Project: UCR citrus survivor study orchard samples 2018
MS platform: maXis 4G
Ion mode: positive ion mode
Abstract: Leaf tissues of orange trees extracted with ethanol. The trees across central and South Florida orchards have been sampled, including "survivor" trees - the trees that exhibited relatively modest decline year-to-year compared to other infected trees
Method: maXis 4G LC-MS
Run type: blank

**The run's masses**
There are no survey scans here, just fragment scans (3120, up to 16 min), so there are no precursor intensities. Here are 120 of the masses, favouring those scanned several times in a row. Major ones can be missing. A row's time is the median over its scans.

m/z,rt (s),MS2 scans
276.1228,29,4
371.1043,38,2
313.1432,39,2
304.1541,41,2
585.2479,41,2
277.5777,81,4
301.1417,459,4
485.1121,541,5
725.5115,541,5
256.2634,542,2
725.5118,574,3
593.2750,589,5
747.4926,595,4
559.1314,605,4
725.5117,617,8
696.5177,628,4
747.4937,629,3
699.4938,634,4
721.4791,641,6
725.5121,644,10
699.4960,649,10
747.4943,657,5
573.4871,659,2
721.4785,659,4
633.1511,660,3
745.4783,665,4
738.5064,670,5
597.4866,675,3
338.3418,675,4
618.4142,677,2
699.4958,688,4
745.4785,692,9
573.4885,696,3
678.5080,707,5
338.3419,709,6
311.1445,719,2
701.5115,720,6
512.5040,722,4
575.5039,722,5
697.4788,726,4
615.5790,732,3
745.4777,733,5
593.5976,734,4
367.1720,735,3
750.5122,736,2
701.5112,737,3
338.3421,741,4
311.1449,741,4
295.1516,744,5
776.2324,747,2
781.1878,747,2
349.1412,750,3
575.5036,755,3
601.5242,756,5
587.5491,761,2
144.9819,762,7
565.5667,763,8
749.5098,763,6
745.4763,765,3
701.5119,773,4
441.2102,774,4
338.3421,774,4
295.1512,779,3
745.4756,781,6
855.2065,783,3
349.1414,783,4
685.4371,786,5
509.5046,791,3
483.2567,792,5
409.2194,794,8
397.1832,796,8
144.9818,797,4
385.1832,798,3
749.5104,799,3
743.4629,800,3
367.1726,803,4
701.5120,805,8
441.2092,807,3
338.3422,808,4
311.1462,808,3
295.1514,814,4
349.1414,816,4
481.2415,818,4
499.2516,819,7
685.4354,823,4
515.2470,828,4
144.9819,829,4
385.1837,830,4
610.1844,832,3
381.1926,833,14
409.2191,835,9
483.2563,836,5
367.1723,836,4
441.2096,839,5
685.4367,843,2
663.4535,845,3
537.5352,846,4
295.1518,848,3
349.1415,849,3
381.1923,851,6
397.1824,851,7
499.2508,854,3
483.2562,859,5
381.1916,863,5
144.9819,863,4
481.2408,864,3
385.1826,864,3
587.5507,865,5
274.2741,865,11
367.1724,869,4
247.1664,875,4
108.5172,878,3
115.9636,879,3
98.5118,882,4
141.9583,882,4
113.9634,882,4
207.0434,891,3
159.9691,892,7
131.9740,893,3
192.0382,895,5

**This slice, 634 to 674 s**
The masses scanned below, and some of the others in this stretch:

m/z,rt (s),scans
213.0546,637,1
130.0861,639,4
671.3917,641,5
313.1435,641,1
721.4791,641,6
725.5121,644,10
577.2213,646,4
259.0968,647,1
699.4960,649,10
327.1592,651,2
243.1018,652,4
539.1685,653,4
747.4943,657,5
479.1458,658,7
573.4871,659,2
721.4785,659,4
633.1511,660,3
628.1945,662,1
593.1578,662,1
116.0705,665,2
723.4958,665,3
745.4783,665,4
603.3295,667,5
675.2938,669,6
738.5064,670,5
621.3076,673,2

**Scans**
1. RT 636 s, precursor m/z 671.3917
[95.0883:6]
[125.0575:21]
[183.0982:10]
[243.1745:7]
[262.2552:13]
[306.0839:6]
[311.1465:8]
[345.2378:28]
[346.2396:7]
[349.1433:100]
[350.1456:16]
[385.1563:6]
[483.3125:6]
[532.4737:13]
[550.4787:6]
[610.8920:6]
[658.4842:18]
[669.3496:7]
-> Ion C38H51N6O5+, likely [M+H]+ of C38H50N6O5; structure open. This scan alone may not settle the call. Confidence 0.70.
Peak assignments:
m/z 385.1563 C24H21N2O3+
m/z 311.1465 C12H19N6O4+
m/z 306.0839 C12H12N5O5+
m/z 243.1745 C17H23O+

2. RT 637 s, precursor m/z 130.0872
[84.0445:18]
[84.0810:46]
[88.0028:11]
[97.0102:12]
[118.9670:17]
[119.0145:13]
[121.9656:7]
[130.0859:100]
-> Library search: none. Formula: undetermined. Neutral losses: CH2O2 to 84.0810, C2H6O to 84.0445. Fragments with one fitting formula: 84.0810 C5H10N+, 84.0445 C4H6NO+. Possible markers: 84.0810 (lysine or pipecolate immonium), 84.0445 (glutamate or glutamine fragment).

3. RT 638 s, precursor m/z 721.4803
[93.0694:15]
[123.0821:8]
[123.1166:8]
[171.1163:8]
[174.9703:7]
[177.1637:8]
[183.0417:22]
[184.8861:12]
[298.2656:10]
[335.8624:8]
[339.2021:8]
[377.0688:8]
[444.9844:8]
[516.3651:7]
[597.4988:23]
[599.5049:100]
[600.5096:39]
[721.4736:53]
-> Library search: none. Formula: undetermined. Fragments with one fitting formula: 171.1163 C13H15+, 123.1166 C9H15+, 93.0694 C7H9+.

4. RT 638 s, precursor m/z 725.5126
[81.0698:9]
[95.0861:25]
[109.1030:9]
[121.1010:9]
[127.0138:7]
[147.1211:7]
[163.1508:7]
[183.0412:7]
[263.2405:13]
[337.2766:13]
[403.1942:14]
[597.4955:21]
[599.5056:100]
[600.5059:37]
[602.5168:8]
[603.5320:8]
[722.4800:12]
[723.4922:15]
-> Ion C41H74O8P+, likely [M+H]+ of C41H73O8P; structure open. Confidence 0.88. Likely class: Glycerophospholipids.
Peak assignments:
m/z 603.5320 C39H71O4+ (C2H3O4P lost)
m/z 599.5056 C39H67O4+ (C2H7O4P lost)
m/z 183.0412 C5H12O5P+
m/z 121.1010 C9H13+
m/z 95.0861 C7H11+
m/z 81.0698 C6H9+
Ranked candidates for C41H73O8P [M+H]+:
CCCCCC=CCC=CCCCCCCCC(=O)OCC(COP(=O)(O)OCC)OC(=O)CCCCCCCC=CCC=CCCCCC, p=21%
CCC=CCC=CCC=CCCCCCCCCCC(=O)OC(COC(=O)CCCCCCCC=CCCCCCC)COP(=O)(O)OCC, p=7%
CCCCC=CCCCCCCCC(=O)OCC(COP(=O)(O)OCC)OC(=O)CCCCCCCCC=CCC=CCC=CCCCCC, p=3%
something else, p=69%

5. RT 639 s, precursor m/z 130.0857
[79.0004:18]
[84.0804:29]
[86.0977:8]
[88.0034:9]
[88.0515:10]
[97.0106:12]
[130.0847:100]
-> Ion formula probably C6H12NO2+.

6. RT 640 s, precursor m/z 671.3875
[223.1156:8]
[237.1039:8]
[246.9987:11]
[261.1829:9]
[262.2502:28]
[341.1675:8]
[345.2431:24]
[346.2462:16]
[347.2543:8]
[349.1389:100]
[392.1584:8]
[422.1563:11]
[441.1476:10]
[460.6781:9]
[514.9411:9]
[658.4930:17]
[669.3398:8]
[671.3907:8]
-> Ion formula probably C38H51N6O5+. This scan alone may not settle the call. Confidence 0.62.
Peak assignments:
m/z 671.3907 precursor
m/z 422.1563 C22H22N4O5+•
m/z 349.1389 C18H17N6O2+
m/z 345.2431 C22H33O3+
m/z 262.2502 C13H32N3O2+
m/z 261.1829 C13H21N6+

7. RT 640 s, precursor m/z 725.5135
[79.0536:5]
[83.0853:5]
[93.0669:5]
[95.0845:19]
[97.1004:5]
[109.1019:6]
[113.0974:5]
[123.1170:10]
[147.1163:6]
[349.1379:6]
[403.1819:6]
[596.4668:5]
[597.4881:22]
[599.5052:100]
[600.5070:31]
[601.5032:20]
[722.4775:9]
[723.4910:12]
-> Ion C41H74O8P+, likely [M+H]+ of C41H73O8P; structure open. Confidence 0.81.
Peak assignments:
m/z 599.5052 C39H67O4+ (C2H7O4P lost)
m/z 147.1163 C11H15+
m/z 123.1170 C9H15+
m/z 109.1019 C8H13+
m/z 97.1004 C7H13+
m/z 95.0845 C7H11+
m/z 83.0853 C6H11+
m/z 79.0536 C6H7+
Ranked candidates for C41H73O8P [M+H]+:
CCCCCC=CCC=CCCCCCCCC(=O)OCC(COP(=O)(O)OCC)OC(=O)CCCCCCCC=CCC=CCCCCC, p=19%
CCCC=CCC=CCCCCCCCC(=O)OCC(COP(=O)(O)OCC)OC(=O)CCCCCCCCCC=CCC=CCCCCC, p=13%
CCCCC=CCC=CCCCCCCCC(=O)OCC(COP(=O)(O)OCC)OC(=O)CCCCCCCC=CCC=CCCCCCC, p=4%
CCCCCC=CCC=CCC=CCC=CCCCC(=O)OC(COC(=O)CCCCCCCCCCCCCCC)COP(=O)(O)OCC, p=4%
CCCCC=CCCCCCCCC(=O)OCC(COP(=O)(O)OCC)OC(=O)CCCCCCCCC=CCC=CCC=CCCCCC, p=4%
something else, p=56%

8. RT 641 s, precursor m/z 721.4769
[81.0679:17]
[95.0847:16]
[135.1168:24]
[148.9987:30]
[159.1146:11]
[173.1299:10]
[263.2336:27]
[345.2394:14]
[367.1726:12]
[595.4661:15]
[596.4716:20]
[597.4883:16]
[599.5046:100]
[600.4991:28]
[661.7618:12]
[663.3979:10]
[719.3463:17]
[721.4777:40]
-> Ion formula probably C41H70O8P+. This scan alone may not settle the call. Confidence 0.72.
Peak assignments:
m/z 721.4777 precursor
m/z 599.5046 C39H67O4+ (C2H3O4P lost)
m/z 597.4883 C39H65O4+ (C2H5O4P lost)
m/z 135.1168 C10H15+
m/z 95.0847 C7H11+

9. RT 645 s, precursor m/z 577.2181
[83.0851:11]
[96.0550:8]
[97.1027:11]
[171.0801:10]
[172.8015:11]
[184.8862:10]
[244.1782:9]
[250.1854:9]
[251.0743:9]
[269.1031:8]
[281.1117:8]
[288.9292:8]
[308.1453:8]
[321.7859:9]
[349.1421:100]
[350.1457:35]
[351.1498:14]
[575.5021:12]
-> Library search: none. Formula: undetermined. Fragments with one fitting formula: 96.0550 C4H6N3+, 83.0851 C6H11+.

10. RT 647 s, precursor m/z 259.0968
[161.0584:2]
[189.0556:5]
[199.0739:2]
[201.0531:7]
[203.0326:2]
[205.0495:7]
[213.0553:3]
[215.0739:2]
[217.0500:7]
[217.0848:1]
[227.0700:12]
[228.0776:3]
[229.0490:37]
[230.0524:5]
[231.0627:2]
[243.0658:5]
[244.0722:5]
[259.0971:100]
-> Composition C15H15O4+; not identified further. Confidence 1.00. Likely class: Coumarins and derivatives.
Peak assignments:
m/z 259.0971 precursor
m/z 244.0722 C14H12O4+•
m/z 243.0658 C14H11O4+ (CH4 lost)
m/z 229.0490 C13H9O4+ (C2H6 lost)
m/z 227.0700 C14H11O3+ (CH4O lost)
m/z 217.0848 C13H13O3+ (C2H2O lost)
m/z 217.0500 C12H9O4+ (C3H6 lost)
m/z 213.0553 C13H9O3+ (C2H6O lost)
m/z 205.0495 C11H9O4+ (C4H6 lost)

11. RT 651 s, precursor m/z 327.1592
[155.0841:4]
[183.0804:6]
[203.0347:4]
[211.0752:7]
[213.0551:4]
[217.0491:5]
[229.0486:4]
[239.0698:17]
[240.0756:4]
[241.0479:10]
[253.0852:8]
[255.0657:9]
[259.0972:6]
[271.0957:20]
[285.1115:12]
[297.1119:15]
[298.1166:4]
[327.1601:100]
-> Ion C20H23O4+, likely [M+H]+ of C20H22O4; structure open. Confidence 0.99.
Peak assignments:
m/z 327.1601 precursor
m/z 297.1119 C18H17O4+ (C2H6 lost)
m/z 285.1115 C17H17O4+ (C3H6 lost)
m/z 271.0957 C16H15O4+ (C4H8 lost)
m/z 259.0972 C15H15O4+ (C5H8 lost)
m/z 255.0657 C15H11O4+ (C5H12 lost)
m/z 253.0852 C16H13O3+ (C4H10O lost)
m/z 239.0698 C15H11O3+ (C5H12O lost)
m/z 229.0486 C13H9O4+ (C7H14 lost)
m/z 217.0491 C12H9O4+ (C8H14 lost)
m/z 213.0551 C13H9O3+ (C7H14O lost)
m/z 211.0752 C14H11O2+ (C6H12O2 lost)
m/z 203.0347 C11H7O4+ (C9H16 lost)
m/z 183.0804 C13H11O+ (C7H12O3 lost)
Ranked candidates for C20H22O4 [M+H]+:
Dentatin, C=CC(C)(C)c1c2c(c(OC)c3ccc(=O)oc13)C=CC(C)(C)O2, p=29%
C=CC(C)(C)c1c(OC)c2c(c3ccc(=O)oc13)OC(C)(C)C=C2, p=17%
something else, p=54%

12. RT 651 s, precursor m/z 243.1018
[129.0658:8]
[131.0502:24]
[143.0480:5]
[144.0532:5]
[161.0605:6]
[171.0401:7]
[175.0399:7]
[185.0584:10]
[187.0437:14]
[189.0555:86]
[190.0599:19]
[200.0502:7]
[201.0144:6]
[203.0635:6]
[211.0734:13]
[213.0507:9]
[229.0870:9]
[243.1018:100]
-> Composition C15H15O3+; not identified further. Confidence 0.96. Likely class: Coumarins and derivatives.
Peak assignments:
m/z 243.1018 precursor
m/z 229.0870 C14H13O3+ (CH2 lost)
m/z 189.0555 C11H9O3+ (C4H6 lost)
m/z 161.0605 C10H9O2+ (C5H6O lost)

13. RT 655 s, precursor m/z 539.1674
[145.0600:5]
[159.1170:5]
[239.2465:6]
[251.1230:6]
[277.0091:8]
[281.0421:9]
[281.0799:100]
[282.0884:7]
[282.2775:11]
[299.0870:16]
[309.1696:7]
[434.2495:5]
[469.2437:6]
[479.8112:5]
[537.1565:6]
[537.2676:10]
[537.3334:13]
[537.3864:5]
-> Composition C30H28NaO8+; not identified further. Confidence 0.95.
Peak assignments:
m/z 281.0799 C17H13O4+
m/z 281.0421 C14H10NaO5+
m/z 159.1170 C12H15+

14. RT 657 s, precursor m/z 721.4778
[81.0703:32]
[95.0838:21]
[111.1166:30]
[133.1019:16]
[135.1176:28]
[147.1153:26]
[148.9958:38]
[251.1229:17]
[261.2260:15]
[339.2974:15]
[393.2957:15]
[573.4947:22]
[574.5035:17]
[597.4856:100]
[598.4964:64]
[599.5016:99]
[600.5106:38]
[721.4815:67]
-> Composition C39H71NaO8P+; not identified further. This ion alone may not settle the call. Confidence 0.93.
Peak assignments:
m/z 721.4815 precursor
m/z 599.5016 C37H68NaO4+ (C2H3O4P lost)
m/z 597.4856 C37H66NaO4+ (C2H5O4P lost)
m/z 393.2957 C22H42NaO4+
m/z 135.1176 C10H15+
m/z 133.1019 C10H13+
m/z 111.1166 C8H15+
m/z 81.0703 C6H9+

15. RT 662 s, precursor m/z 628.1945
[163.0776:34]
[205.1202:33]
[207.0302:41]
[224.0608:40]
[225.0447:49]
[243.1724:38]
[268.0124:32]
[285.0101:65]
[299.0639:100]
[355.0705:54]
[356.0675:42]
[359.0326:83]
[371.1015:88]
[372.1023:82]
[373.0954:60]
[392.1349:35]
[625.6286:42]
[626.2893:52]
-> Reads as siloxane background ion. This scan alone may not settle the call. Confidence 0.93.

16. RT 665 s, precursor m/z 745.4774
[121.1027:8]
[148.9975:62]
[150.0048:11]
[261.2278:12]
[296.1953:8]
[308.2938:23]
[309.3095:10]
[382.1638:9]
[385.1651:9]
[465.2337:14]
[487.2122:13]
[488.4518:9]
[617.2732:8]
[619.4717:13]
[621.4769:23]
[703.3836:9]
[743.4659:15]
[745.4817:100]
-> Ion formula probably C41H71NaO8P+. This ion alone may not settle the call.

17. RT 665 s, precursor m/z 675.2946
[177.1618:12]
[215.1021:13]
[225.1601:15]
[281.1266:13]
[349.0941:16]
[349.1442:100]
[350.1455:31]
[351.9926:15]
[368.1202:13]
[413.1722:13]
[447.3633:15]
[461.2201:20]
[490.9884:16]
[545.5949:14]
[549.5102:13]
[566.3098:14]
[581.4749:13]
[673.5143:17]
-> Ion formula probably C40H44NaO8+. This ion alone may not settle the call.

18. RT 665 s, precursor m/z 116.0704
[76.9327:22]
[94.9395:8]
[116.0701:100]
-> Ion formula probably C5H10NO2+. This scan alone may not settle the call.

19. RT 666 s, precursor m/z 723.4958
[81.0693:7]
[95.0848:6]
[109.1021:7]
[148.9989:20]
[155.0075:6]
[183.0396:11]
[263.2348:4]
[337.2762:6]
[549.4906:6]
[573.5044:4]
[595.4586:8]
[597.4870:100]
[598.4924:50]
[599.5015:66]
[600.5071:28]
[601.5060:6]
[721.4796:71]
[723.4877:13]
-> Ion C41H72O8P+, likely [M+H]+ of C41H71O8P; structure open. Confidence 0.89. Likely class: Glycerophospholipids.
Peak assignments:
m/z 723.4877 precursor
m/z 599.5015 C39H67O4+ (C2H5O4P lost)
m/z 598.4924 C39H66O4+•
m/z 148.9989 C4H6O4P+
m/z 109.1021 C8H13+
m/z 95.0848 C7H11+
m/z 81.0693 C6H9+

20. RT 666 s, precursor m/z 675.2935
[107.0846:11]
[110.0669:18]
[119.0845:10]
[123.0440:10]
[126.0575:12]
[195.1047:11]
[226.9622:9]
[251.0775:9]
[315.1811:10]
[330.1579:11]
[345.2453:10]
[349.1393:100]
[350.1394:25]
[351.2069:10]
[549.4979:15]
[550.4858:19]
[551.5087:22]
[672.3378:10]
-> Ion formula probably C40H44NaO8+. Confidence 0.57.
Peak assignments:
m/z 349.1393 C20H22NaO4+
m/z 330.1579 C21H23NaO2+•
m/z 315.1811 C16H27O6+
m/z 123.0440 C7H7O2+
m/z 119.0845 C9H11+
m/z 107.0846 C8H11+

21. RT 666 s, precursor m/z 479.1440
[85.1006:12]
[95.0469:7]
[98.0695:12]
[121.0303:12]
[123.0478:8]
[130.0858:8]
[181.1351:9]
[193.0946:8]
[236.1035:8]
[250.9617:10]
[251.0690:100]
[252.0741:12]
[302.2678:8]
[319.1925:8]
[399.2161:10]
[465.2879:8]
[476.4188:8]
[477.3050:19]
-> Ion formula probably C28H24NaO6+. This scan alone may not settle the call. Confidence 0.85.
Peak assignments:
m/z 95.0469 C4H8NaO+
m/z 85.1006 C6H13+

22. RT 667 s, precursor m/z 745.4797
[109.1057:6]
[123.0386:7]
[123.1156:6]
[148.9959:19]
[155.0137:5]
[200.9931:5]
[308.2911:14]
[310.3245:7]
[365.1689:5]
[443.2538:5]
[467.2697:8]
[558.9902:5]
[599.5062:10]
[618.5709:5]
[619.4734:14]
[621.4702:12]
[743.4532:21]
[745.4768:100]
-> Ion formula probably C41H71NaO8P+. This ion alone may not settle the call.

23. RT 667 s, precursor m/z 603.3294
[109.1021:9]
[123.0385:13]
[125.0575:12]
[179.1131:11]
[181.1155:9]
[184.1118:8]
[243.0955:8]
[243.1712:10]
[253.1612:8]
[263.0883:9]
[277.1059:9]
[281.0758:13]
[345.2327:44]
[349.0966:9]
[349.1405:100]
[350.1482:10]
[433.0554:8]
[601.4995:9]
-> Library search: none. Formula: undetermined.

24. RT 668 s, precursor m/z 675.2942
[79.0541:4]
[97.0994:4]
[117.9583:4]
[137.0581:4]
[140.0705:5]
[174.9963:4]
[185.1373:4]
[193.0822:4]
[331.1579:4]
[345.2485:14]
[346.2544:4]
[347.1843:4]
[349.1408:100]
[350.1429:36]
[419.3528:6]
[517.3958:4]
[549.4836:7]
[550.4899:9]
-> Ion C40H44NaO8+, likely [2M+Na]+ of C20H22O4; structure open. This ion alone may not settle the call. Confidence 0.82.
Peak assignments:
m/z 349.1408 C20H22NaO4+
m/z 79.0541 C6H7+

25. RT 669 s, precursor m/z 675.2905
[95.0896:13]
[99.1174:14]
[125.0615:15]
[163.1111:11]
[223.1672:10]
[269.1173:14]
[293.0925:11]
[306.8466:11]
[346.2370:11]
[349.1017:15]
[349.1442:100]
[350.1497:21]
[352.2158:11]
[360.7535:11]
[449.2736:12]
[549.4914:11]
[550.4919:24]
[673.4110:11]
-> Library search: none. Formula: undetermined. Fragments with one fitting formula: 99.1174 C7H15+.

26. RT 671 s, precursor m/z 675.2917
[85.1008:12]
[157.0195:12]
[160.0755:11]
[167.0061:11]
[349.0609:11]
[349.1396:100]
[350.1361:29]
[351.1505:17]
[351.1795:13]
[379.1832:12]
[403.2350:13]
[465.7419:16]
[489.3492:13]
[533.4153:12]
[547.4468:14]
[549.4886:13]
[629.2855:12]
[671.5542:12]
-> Ion formula probably C40H44NaO8+. This ion alone may not settle the call. Confidence 0.58.
Peak assignments:
m/z 629.2855 C39H42NaO6+ (CH2O2 lost)
m/z 350.1361 C18H22O7+•
m/z 349.1396 C20H22NaO4+
m/z 85.1008 C6H13+

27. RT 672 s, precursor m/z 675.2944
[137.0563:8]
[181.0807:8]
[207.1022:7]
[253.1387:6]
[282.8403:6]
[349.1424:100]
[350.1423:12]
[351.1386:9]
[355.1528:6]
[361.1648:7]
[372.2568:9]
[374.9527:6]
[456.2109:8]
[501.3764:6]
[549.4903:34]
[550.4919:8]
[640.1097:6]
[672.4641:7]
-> Ion formula probably C40H44NaO8+. This ion alone may not settle the call. Confidence 0.51.
Peak assignments:
m/z 361.1648 C20H25O6+
m/z 351.1386 C25H19O2+
m/z 207.1022 C12H15O3+
m/z 137.0563 C6H10NaO2+

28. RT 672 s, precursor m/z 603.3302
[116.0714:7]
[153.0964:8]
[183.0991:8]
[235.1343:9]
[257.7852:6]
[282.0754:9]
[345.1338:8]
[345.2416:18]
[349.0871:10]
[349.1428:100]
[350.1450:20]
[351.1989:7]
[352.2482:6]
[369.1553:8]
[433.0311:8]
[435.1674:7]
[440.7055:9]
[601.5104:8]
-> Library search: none. Formula: undetermined.

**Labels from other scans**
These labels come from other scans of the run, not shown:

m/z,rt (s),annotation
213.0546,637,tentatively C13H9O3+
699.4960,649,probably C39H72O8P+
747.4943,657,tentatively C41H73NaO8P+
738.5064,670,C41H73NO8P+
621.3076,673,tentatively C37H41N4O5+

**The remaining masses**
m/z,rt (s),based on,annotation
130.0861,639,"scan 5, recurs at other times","tentatively C6H12NO2+ (perhaps background, or a peak's tail)"
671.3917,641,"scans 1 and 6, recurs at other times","probably C38H50N6O5 [M+H]+ (perhaps background, or a peak's tail)"
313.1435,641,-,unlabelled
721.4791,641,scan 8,tentatively C41H70O8P+
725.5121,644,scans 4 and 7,probably C41H73O8P [M+H]+
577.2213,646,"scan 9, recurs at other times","unlabelled (perhaps background, or a peak's tail)"
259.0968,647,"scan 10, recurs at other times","C15H15O4+ (perhaps background, or a peak's tail)"
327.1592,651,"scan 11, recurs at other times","probably C20H22O4 [M+H]+ (perhaps background, or a peak's tail)"
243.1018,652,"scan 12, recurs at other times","C15H15O3+ (perhaps background, or a peak's tail)"
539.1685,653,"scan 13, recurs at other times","C30H28NaO8+ (perhaps background, or a peak's tail)"
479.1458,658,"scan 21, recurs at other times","tentatively C28H24NaO6+ (perhaps background, or a peak's tail)"
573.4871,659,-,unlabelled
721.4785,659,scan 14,probably C39H71NaO8P+
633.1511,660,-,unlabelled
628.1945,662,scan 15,probably a siloxane background ion
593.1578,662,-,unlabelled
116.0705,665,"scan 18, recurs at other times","tentatively C5H10NO2+ (perhaps background, or a peak's tail)"
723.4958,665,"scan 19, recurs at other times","probably C41H71O8P [M+H]+ (perhaps background, or a peak's tail)"
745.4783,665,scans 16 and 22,tentatively C41H71NaO8P+
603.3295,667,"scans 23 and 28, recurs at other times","unlabelled (perhaps background, or a peak's tail)"
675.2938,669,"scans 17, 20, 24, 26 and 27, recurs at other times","probably C20H22O4 [2M+Na]+ (perhaps background, or a peak's tail)"